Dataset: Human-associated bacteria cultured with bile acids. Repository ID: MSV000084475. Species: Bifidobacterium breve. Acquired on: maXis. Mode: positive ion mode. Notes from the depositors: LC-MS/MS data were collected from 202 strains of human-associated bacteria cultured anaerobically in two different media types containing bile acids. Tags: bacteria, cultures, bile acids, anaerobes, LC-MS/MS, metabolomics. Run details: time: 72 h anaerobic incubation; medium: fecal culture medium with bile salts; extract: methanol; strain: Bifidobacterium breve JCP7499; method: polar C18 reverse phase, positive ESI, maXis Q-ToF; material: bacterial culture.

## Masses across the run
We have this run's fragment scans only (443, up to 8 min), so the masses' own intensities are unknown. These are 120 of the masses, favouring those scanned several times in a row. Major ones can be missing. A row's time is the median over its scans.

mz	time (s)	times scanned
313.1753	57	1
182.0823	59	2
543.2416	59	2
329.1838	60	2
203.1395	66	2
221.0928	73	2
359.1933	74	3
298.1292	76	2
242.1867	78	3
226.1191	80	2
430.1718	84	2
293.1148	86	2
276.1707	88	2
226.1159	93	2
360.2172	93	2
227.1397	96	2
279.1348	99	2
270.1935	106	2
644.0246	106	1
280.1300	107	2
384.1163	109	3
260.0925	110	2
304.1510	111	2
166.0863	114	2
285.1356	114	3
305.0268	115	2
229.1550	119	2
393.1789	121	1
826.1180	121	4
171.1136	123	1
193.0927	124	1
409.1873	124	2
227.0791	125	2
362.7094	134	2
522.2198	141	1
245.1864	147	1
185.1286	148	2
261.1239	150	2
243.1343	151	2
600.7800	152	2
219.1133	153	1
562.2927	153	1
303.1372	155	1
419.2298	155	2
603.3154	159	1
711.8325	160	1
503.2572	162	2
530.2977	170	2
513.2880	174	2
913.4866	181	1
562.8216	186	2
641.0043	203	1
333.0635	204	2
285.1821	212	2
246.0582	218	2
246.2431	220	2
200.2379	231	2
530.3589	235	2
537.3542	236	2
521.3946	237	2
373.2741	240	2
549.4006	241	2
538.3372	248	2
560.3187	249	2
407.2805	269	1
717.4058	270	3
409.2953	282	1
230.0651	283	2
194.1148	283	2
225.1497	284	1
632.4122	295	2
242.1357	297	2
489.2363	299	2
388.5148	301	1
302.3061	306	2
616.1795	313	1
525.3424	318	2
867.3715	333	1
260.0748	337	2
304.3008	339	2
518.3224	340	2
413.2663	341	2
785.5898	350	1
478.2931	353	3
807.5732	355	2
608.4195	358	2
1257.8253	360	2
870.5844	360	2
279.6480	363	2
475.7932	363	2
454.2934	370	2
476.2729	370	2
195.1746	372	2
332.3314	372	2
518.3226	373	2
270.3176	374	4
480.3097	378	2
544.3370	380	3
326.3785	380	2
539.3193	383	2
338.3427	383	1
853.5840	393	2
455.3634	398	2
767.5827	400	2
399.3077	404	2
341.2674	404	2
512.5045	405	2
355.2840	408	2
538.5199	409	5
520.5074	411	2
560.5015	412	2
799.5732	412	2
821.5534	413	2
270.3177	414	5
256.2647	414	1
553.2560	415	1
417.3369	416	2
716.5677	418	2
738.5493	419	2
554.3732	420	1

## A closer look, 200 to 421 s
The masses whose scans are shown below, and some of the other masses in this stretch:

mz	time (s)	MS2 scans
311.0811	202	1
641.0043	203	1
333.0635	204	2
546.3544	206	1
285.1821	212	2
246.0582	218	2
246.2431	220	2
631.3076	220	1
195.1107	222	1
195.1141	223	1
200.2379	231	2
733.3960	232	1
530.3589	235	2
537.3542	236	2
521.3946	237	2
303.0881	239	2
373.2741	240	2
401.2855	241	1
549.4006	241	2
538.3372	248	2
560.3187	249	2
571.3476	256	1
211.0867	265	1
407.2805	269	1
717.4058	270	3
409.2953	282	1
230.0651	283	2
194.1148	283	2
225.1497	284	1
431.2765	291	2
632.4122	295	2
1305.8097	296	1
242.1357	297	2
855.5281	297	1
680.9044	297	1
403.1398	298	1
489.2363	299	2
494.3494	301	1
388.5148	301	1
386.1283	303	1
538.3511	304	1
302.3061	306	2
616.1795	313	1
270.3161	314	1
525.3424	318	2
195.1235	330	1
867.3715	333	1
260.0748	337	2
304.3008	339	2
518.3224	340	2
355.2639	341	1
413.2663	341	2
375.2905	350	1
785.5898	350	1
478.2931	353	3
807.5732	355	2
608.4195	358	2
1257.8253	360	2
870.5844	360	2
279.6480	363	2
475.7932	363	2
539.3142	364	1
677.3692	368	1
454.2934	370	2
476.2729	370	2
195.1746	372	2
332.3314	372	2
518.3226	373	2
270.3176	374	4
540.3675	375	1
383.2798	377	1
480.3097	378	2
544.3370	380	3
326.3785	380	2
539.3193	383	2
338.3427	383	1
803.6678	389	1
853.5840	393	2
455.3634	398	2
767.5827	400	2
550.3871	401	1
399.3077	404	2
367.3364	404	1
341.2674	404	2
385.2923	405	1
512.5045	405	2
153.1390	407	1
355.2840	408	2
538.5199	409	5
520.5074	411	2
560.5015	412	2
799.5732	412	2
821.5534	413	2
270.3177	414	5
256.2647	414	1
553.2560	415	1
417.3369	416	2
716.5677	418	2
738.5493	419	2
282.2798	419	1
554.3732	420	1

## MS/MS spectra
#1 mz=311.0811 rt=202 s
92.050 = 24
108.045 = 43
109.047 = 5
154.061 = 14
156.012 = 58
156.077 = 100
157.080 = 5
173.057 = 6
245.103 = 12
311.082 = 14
Ion formula C12H15N4O4S+; adduct and structure open. (p = 1.00). Likely class: Benzene and substituted derivatives.
Annotated peaks:
92.050 C6H6N+
108.045 C6H6NO+
154.061 C6H8N3O2+
156.012 C6H6NO2S+
156.077 C6H10N3O2+
245.103 C12H13N4O2+ loss of H2O2S
311.082 precursor

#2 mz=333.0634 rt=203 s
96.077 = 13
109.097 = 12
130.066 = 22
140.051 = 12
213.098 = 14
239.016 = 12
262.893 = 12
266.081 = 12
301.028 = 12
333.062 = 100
Ion formula C12H14N4NaO4S+; adduct and structure open. Another ion of the same compound would help confirm this.

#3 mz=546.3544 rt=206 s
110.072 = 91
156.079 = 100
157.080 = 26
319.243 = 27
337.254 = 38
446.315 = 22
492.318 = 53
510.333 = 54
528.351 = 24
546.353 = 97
Ion formula C30H48N3O6+; adduct and structure open.

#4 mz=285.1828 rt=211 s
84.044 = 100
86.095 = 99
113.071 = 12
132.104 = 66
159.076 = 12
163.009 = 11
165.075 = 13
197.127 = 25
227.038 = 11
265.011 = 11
Tentative composition C14H25N2O4+. This scan alone may not settle the call. (p = 0.79).
Annotated peaks:
84.044 C4H6NO+
86.095 C5H12N+
113.071 C5H9N2O+
159.076 C6H11N2O3+

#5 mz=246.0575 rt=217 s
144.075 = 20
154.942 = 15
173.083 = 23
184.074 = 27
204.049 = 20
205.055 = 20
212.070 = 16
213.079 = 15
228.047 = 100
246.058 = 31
Tentative composition C13H12NO2S+. This scan alone may not settle the call. (p = 0.73).
Annotated peaks:
173.083 C11H11NO+•
205.055 C11H11NOS+•
212.070 C13H10NO2+ loss of H2S
213.079 C13H11NO2+•
228.047 C13H10NOS+ loss of H2O
246.058 precursor

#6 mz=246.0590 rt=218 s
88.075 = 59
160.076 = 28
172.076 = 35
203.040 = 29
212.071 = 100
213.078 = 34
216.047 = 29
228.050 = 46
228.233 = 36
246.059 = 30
Ion C13H12NO2S+, likely [M+H]+ of C13H11NO2S; structure open. This scan alone may not settle the call. (p = 0.70).
Annotated peaks:
160.076 C10H10NO+ loss of C3H2OS
172.076 C11H10NO+ loss of C2H2OS
203.040 C11H9NOS+•
212.071 C13H10NO2+ loss of H2S
213.078 C13H11NO2+•
216.047 C12H10NOS+ loss of CH2O
246.059 precursor

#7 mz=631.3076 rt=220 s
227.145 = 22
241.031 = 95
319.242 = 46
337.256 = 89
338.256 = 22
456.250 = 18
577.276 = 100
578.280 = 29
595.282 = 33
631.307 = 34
Ion C30H51N2O8S2+, likely [M+H]+ of C30H50N2O8S2; structure open. (p = 0.90).
Candidates for C30H50N2O8S2 [M+H]+, with the chance of each:
CC(CCC(=O)NC(CSSCC(N)C(=O)O)C(=O)O)C1CCC2C3C(O)CC4CC(O)CCC4(C)C3CC(O)C12C (in silico): 23%
something else: 77%
Annotated peaks:
337.256 C21H37OS+
577.276 C30H45N2O5S2+ loss of 3 H2O
631.307 precursor

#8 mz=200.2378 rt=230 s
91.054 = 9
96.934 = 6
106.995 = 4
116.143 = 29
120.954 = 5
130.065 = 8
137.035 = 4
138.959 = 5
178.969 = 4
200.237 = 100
Tentative composition C13H30N+.

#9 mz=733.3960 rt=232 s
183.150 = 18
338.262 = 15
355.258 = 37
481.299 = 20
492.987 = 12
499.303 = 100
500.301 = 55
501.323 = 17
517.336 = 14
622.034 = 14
Tentative composition C36H61O15+. This scan alone may not settle the call. Some main peaks are unassigned, so the spectrum may be mixed.

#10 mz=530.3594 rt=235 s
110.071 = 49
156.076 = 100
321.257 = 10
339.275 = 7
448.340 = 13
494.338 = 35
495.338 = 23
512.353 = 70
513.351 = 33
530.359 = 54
Likely His-DCA, CC(CCC(=O)NC(Cc1cnc[nH]1)C(=O)O)C1CCC2C3CCC4CC(O)CCC4(C)C3CC(O)C12C or a close isomer (C30H47N3O5, [M+H]+). (p = 0.72).
Annotated peaks:
110.071 C5H8N3+
156.076 C6H10N3O2+
321.257 C24H33+
448.340 C27H46NO4+ loss of C3H2N2O
494.338 C30H44N3O3+ loss of 2 H2O
530.359 precursor

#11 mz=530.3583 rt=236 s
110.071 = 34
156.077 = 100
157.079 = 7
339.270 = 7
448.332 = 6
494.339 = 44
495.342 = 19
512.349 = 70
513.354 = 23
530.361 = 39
C30H47N3O5, seen as [M+H]+. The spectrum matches His-DCA, CC(CCC(=O)NC(Cc1c[nH]cn1)C(=O)O)C1CCC2C3CCC4CC(O)CCC4(C)C3CC(O)C12C (MSI level 2). Alternative with the same formula: His-CDCA (CC(CCC(=O)NC(Cc1c[nH]cn1)C(=O)O)C1CCC2C3C(O)CC4CC(O)CCC4(C)C3CCC12C).
Annotated peaks:
110.071 C5H8N3+
156.077 C6H10N3O2+
339.270 C24H35O+
448.332 C29H42N3O+
494.339 C30H44N3O3+ loss of 2 H2O
512.349 C30H46N3O4+ loss of H2O
530.361 precursor

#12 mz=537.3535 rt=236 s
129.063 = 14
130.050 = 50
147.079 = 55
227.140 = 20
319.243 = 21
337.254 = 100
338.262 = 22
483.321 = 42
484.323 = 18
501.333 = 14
Ion formula C29H49N2O7+; adduct and structure open.

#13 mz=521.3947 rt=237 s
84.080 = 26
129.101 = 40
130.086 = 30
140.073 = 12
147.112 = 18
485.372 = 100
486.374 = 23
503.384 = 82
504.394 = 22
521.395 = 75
Ion formula C30H53N2O5+; adduct and structure open. (p = 0.99).
Candidates for C30H52N2O5 [M+H]+, with the chance of each:
Lys-CDCA, CC(CCC(=O)NC(CCCCN)C(=O)O)C1CCC2C3C(O)CC4CC(O)CCC4(C)C3CCC12C: 10%
Lys-DCA, CC(CCC(=O)NC(CCCCN)C(=O)O)C1CCC2C3CCC4CC(O)CCC4(C)C3CC(O)C12C: 7%
CC(CCC(=O)NCCCCC(N)C(=O)O)C1CCC2C3C(O)CC4CC(O)CCC4(C)C3CCC12C (in silico): 5%
CC(CCC(=O)NCCCCC(N)C(=O)O)C1CCC2C3CCC4CC(O)CCC4(C)C3CC(O)C12C: 4%
CC(CCC(=O)NCCCCC(N)C(=O)O)C1CCC2C3CC(O)C4CC(O)CCC4(C)C3CCC12C (in silico): 4%
something else: 70%
Annotated peaks:
84.080 C5H10N+
129.101 C6H13N2O+
130.086 C6H12NO2+
147.112 C6H15N2O2+
485.372 C30H49N2O3+ loss of 2 H2O
503.384 C30H51N2O4+ loss of H2O
504.394 C30H52N2O4+•
521.395 precursor

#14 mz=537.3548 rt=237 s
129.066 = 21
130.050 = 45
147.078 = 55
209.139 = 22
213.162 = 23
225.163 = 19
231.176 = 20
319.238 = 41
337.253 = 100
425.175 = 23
Ion formula C29H49N2O7+; adduct and structure open.

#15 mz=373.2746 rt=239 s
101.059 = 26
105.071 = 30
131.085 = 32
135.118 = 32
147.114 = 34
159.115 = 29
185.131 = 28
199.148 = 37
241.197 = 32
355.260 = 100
Ion formula C24H37O3+; adduct and structure open.

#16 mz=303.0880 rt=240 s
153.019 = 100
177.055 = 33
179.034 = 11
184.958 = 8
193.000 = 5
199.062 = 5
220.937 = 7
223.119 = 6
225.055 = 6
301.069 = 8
Ion C16H15O6+, likely [M+H]+ of C16H14O6; structure open. (p = 0.84).
Annotated peaks:
153.019 C7H5O4+
177.055 C10H9O3+
179.034 C9H7O4+
225.055 C14H9O3+ loss of C2H6O3

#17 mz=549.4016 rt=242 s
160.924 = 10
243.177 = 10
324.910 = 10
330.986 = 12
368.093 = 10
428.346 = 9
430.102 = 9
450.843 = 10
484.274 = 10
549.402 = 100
Ion formula C30H53N4O5+; adduct and structure open. This scan alone may not settle the call.

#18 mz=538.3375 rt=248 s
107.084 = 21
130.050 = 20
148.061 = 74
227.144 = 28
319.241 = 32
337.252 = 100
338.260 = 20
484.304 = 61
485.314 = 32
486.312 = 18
Ion formula C29H48NO8+; adduct and structure open. This scan alone may not settle the call. (p = 0.97).
Annotated peaks:
107.084 C8H11+
130.050 C5H8NO3+
148.061 C5H10NO4+
227.144 C16H19O+
338.260 C24H34O+•
484.304 C29H42NO5+ loss of 3 H2O
485.314 C29H43NO5+•

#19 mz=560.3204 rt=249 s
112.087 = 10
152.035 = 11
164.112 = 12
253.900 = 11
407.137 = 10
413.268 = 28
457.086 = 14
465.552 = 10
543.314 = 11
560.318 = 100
Ion formula C29H47NNaO8+; adduct and structure open. Another ion of the same compound would help confirm this.

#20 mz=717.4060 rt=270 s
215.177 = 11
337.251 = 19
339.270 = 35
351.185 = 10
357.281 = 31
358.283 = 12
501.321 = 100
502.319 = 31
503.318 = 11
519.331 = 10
Ion formula C36H61O14+; adduct and structure open. This scan alone may not settle the call.

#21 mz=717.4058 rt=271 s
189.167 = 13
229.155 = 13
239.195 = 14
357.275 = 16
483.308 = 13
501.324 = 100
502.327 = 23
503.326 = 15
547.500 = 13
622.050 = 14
Tentative composition C36H61O14+. Some main peaks are unassigned, so the spectrum may be mixed.

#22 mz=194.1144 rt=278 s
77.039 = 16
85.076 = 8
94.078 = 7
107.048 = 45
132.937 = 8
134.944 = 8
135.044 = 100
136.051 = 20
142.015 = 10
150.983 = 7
Small ions: 85.076 C4H9N2+. No confident formula. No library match.

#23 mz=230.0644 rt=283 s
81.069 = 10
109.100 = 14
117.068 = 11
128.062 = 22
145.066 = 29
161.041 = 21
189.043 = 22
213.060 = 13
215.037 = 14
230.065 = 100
No confident formula. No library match.

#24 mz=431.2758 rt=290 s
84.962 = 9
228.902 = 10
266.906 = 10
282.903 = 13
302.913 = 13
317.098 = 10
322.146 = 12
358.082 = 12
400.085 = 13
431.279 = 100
Tentative composition C24H40NaO5+. This scan alone may not settle the call.

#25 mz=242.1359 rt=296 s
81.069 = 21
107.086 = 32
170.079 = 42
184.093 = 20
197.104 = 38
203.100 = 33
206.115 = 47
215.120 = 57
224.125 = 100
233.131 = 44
Precursor loses H2O to 224.125, 2 H2O to 206.115. No confident formula. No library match.

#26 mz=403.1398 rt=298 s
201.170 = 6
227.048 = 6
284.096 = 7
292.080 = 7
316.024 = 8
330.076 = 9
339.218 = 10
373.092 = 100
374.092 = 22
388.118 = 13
Ion C21H23O8+, likely [M+H]+ of C21H22O8; structure open. (p = 0.94).
Annotated peaks:
373.092 C19H17O8+ loss of C2H6

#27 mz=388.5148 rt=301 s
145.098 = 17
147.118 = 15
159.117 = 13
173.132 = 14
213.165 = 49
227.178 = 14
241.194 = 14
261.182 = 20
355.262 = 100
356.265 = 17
Small ions: 159.117 C12H15+. No confident formula. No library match.

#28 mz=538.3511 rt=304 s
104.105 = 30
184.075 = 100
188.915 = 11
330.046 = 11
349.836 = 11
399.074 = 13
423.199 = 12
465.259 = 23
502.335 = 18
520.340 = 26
Tentatively the lipid LPC 18:1;O (C26H52NO8P, [M+H]+). (p = 0.64).
Annotated peaks:
184.075 C12H10NO+
465.259 C22H42O8P+ loss of C4H11N
520.340 C26H51NO7P+ loss of H2O

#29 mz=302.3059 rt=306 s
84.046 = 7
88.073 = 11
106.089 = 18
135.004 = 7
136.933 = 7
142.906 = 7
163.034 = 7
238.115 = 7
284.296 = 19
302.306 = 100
Tentative composition C18H40NO2+.

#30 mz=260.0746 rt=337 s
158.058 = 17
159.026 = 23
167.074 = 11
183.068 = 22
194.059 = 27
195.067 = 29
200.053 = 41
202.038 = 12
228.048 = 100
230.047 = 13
Tentative composition C14H14NO2S+. (p = 0.89).
Annotated peaks:
159.026 C10H7S+
183.068 C12H9NO+•
194.059 C13H8NO+
195.067 C13H9NO+•
200.053 C12H10NS+ loss of C2H4O2
228.048 C13H10NOS+ loss of CH4O

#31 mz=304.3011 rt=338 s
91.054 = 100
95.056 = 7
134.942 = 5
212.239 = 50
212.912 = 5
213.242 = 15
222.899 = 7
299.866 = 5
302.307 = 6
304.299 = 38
Likely Benzododecinium, CCCCCCCCCCCC[N+](C)(C)Cc1ccccc1 or a close isomer (C21H38N, [M]+). This scan alone may not settle the call. (p = 0.87).
Annotated peaks:
91.054 C7H7+
304.299 precursor

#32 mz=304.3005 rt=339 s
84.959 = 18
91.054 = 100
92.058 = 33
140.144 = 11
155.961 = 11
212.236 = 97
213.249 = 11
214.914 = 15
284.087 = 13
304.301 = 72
Ion formula C21H38N+; adduct and structure open. (p = 1.00). Likely class: Benzene and substituted derivatives.
Annotated peaks:
91.054 C7H7+
140.144 C9H18N+
212.236 C14H30N+ loss of C7H8

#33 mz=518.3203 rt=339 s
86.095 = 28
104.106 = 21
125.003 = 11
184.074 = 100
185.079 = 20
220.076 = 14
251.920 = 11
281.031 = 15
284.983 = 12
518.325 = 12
Tentative composition C24H50NNaO7P+. (p = 0.87). Likely class: Glycerophospholipids. This scan alone may not settle the call.
Annotated peaks:
104.106 C5H14NO+
518.325 precursor

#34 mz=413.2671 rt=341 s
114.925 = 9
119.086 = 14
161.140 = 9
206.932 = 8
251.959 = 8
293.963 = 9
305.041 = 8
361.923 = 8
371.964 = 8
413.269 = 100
Tentative composition C24H38NaO4+. This scan alone may not settle the call.

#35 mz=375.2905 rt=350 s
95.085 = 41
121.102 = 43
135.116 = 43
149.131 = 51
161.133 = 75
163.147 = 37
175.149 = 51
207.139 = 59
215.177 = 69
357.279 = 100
Ion formula C24H39O3+; adduct and structure open. (p = 1.00).
Annotated peaks:
95.085 C7H11+
121.102 C9H13+
135.116 C10H15+
161.133 C12H17+
175.149 C13H19+
207.139 C13H19O2+
357.279 C24H37O2+ loss of H2O

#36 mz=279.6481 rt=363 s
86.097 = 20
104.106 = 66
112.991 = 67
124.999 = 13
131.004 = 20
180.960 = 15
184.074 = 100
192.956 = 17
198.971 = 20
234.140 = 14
No confident formula. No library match.

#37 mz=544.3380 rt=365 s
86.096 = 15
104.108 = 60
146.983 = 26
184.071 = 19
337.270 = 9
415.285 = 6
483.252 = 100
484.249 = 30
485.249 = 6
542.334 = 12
Tentative composition C28H51NO7P+. Some main peaks are unassigned, so the spectrum may be mixed.

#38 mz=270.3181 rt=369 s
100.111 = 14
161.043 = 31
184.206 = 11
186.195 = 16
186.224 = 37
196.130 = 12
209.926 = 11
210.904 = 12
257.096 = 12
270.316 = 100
No confident formula. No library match.

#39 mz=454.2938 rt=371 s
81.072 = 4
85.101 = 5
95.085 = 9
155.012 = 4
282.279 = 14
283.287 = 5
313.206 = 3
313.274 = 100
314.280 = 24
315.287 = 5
Lipid: LPE 16:0 (C21H44NO7P, [M+H]+). The spectrum gives chain length, not branching or attachment site.
Annotated peaks:
85.101 C6H13+
95.085 C7H11+
282.279 C18H36NO+
313.274 C19H37O3+

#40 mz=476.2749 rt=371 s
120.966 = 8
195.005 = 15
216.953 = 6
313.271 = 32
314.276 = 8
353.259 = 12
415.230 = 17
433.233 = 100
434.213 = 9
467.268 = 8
Appears at about the same time as scan 39, and the two masses fit one molecule, C21H44NO7P, as [M+H]+ there and [M+Na]+ here. Likely the lipid LPE 16:0 (C21H44NO7P, [M+Na]+). (p = 0.79).
Annotated peaks:
433.233 C19H39NaO7P+ loss of C2H5N

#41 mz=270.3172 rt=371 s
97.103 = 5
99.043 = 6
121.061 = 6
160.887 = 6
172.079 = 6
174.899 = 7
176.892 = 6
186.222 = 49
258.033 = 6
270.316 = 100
Ion formula C18H40N+; adduct and structure open. This scan alone may not settle the call.

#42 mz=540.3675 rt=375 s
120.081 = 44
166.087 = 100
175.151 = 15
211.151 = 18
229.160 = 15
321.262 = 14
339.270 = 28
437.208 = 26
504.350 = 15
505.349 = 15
Likely Phe-DCA, CC(CCC(=O)NC(Cc1ccccc1)C(=O)O)C1CCC2C3CCC4CC(O)CCC4(C)C3CC(O)C12C or a close isomer (C33H49NO5, [M+H]+). (p = 0.74).
Annotated peaks:
120.081 C8H10N+
166.087 C9H12NO2+
229.160 C16H21O+
321.262 C17H37O5+
339.270 C24H35O+

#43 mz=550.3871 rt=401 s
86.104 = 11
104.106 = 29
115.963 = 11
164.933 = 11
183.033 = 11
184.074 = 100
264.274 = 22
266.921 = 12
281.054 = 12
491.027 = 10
LPC 20:1, C28H56NO7P, [M+H]+; lysophosphatidylcholine by its class-specific fragments. The chain is known only by its carbons and double bonds.
Annotated peaks:
104.106 C5H14NO+
184.074 C5H15NO4P+

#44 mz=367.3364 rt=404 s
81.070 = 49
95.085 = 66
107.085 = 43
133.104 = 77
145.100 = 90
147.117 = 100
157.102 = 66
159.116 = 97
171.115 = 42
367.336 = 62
Ion formula C27H43+; adduct and structure open. (p = 0.99). Likely class: Steroids and steroid derivatives.
Candidates, with the chance of each:
cholest-5-ene-3beta,24-diol, CC(C)C(O)CCC(C)C1CCC2C3CC=C4CC(O)CCC4(C)C3CCC12C as [M+H-2H2O]+: 11%
4beta-hydroxy-cholesterol (LMST01010014), CC(C)CCCC(C)C1CCC2C3CC=C4C(O)C(O)CCC4(C)C3CCC12C as [M+H-2H2O]+: 9%
CC(C)=CCCC(C)C1CCC2C3CC=C4C=CCCC4(C)C3CCC12C as [M+H]+: 5%
something else: 75%
Annotated peaks:
81.070 C6H9+
95.085 C7H11+
107.085 C8H11+
147.117 C11H15+
157.102 C12H13+
159.116 C12H15+
367.336 precursor

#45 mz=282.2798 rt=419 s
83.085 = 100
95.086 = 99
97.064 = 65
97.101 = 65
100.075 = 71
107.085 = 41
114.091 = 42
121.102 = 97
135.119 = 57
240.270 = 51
Ion formula C18H36NO+; adduct and structure open. (p = 0.99).
Annotated peaks:
83.085 C6H11+
95.086 C7H11+
97.064 C6H9O+
97.101 C7H13+
100.075 C5H10NO+
107.085 C8H11+
114.091 C6H12NO+
121.102 C9H13+
240.270 C16H34N+ loss of C2H2O

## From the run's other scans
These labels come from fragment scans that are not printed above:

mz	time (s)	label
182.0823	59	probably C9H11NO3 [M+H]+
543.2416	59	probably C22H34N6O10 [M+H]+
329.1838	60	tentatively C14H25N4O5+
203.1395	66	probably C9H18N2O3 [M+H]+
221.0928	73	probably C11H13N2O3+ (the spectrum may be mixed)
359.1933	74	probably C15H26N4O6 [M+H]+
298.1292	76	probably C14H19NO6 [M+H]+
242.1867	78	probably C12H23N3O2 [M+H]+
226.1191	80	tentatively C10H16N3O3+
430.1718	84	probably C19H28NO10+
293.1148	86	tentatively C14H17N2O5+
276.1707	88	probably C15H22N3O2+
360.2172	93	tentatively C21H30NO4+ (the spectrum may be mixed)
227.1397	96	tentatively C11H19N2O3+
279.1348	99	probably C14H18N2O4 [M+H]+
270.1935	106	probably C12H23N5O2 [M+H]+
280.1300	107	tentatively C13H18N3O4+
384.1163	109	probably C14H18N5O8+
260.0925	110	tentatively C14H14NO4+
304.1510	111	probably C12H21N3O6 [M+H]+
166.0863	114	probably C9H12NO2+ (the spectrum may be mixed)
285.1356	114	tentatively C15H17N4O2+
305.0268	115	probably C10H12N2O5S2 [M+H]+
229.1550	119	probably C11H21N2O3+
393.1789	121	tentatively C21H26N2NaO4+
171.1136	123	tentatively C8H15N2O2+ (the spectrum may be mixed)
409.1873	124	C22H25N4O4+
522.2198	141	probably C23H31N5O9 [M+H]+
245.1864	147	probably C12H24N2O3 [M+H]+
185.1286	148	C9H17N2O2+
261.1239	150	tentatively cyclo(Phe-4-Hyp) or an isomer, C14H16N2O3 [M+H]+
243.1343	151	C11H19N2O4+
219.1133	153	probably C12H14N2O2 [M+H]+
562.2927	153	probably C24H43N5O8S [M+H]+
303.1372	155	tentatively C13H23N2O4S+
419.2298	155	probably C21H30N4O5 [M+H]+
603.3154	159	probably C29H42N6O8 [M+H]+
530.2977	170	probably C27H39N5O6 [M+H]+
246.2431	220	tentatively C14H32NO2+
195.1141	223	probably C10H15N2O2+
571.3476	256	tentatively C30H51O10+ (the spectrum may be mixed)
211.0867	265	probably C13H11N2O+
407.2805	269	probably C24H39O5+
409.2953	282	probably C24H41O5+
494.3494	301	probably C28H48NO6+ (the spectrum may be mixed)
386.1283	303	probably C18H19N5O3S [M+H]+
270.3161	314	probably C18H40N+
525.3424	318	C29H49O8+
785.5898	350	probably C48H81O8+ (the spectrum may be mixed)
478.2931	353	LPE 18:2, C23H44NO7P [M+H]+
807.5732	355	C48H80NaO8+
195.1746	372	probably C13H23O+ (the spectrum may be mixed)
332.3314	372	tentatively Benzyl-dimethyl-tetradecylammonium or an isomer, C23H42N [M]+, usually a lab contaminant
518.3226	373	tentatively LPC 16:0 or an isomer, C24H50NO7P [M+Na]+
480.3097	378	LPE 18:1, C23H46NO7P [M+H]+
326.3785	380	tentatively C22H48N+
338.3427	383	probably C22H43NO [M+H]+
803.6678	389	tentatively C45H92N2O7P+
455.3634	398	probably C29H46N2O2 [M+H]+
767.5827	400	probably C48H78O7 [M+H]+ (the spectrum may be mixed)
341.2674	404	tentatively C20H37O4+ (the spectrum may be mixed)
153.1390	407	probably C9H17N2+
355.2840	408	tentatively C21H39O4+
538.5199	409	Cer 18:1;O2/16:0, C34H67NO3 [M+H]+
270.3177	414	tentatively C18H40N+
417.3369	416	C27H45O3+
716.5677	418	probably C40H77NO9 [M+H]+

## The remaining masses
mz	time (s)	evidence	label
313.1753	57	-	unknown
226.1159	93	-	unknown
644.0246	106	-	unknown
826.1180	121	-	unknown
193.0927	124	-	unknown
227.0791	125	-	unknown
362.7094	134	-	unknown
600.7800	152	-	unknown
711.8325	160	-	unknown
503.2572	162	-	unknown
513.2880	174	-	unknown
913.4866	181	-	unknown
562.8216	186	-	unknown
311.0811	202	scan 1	C12H15N4O4S+
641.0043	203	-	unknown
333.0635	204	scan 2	probably C12H14N4NaO4S+
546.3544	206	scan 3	probably C30H48N3O6+
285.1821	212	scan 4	tentatively C14H25N2O4+
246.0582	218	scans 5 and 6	probably C13H11NO2S [M+H]+
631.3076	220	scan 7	probably C30H50N2O8S2 [M+H]+
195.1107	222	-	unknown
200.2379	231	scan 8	tentatively C13H30N+
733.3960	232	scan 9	tentatively C36H61O15+ (the spectrum may be mixed)
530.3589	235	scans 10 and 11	likely His-DCA or an isomer, C30H47N3O5 [M+H]+
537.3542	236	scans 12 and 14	probably C29H49N2O7+
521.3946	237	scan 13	C30H53N2O5+
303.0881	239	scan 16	probably C16H14O6 [M+H]+
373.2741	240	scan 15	probably C24H37O3+
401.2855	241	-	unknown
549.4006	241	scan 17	probably C30H53N4O5+
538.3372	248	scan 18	probably C29H48NO8+
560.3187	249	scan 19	probably C29H47NNaO8+
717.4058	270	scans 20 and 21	probably C36H61O14+
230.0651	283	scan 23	unknown
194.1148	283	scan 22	unknown
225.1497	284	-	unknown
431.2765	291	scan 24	tentatively C24H40NaO5+
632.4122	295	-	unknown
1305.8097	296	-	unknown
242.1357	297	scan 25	unknown
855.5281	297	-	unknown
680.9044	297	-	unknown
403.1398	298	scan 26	probably C21H22O8 [M+H]+
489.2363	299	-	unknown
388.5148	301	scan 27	unknown
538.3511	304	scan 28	tentatively LPC 18:1;O, C26H52NO8P [M+H]+
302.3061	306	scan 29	tentatively C18H40NO2+
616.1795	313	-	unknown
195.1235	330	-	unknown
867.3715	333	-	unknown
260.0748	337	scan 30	tentatively C14H14NO2S+
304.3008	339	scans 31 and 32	likely Benzododecinium or an isomer, C21H38N [M]+, usually a lab contaminant
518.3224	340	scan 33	tentatively C24H50NNaO7P+
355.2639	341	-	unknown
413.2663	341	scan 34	tentatively C24H38NaO4+
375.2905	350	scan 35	C24H39O3+
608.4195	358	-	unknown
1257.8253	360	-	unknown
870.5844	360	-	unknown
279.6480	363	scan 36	unknown
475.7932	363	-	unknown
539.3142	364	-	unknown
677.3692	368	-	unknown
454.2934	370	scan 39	LPE 16:0, C21H44NO7P [M+H]+
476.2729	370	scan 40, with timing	probably [M+Na]+ of the molecule that gives 454.2934 (LPE 16:0)
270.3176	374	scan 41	probably C18H40N+
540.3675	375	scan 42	likely Phe-DCA or an isomer, C33H49NO5 [M+H]+
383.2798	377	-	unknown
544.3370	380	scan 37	tentatively C28H51NO7P+ (the spectrum may be mixed)
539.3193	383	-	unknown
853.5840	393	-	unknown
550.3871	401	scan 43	LPC 20:1, C28H56NO7P [M+H]+
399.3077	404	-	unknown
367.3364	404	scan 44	C27H43+
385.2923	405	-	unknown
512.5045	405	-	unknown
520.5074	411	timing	probably [M+H-H2O]+ of the molecule that gives 538.5199 (Cer 18:1;O2/16:0)
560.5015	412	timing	probably [M+Na]+ of the molecule that gives 538.5199 (Cer 18:1;O2/16:0)
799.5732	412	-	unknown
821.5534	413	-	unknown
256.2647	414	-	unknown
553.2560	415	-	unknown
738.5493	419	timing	probably [M+Na]+ of the molecule that gives 716.5677 (C40H77NO9)
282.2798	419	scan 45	C18H36NO+
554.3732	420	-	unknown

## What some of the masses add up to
- At 370 s, 2 masses probably come from one molecule, LPE 16:0 (C21H44NO7P): 454.2934 [M+H]+ and 476.2729 [M+Na]+.
- At 409 s, 3 masses probably come from one molecule, Cer 18:1;O2/16:0 (C34H67NO3): 538.5199 [M+H]+, 560.5015 [M+Na]+ and 520.5074 [M+H-H2O]+.
- At 418 s, 2 masses probably come from one molecule, C40H77NO9: 716.5677 [M+H]+ and 738.5493 [M+Na]+.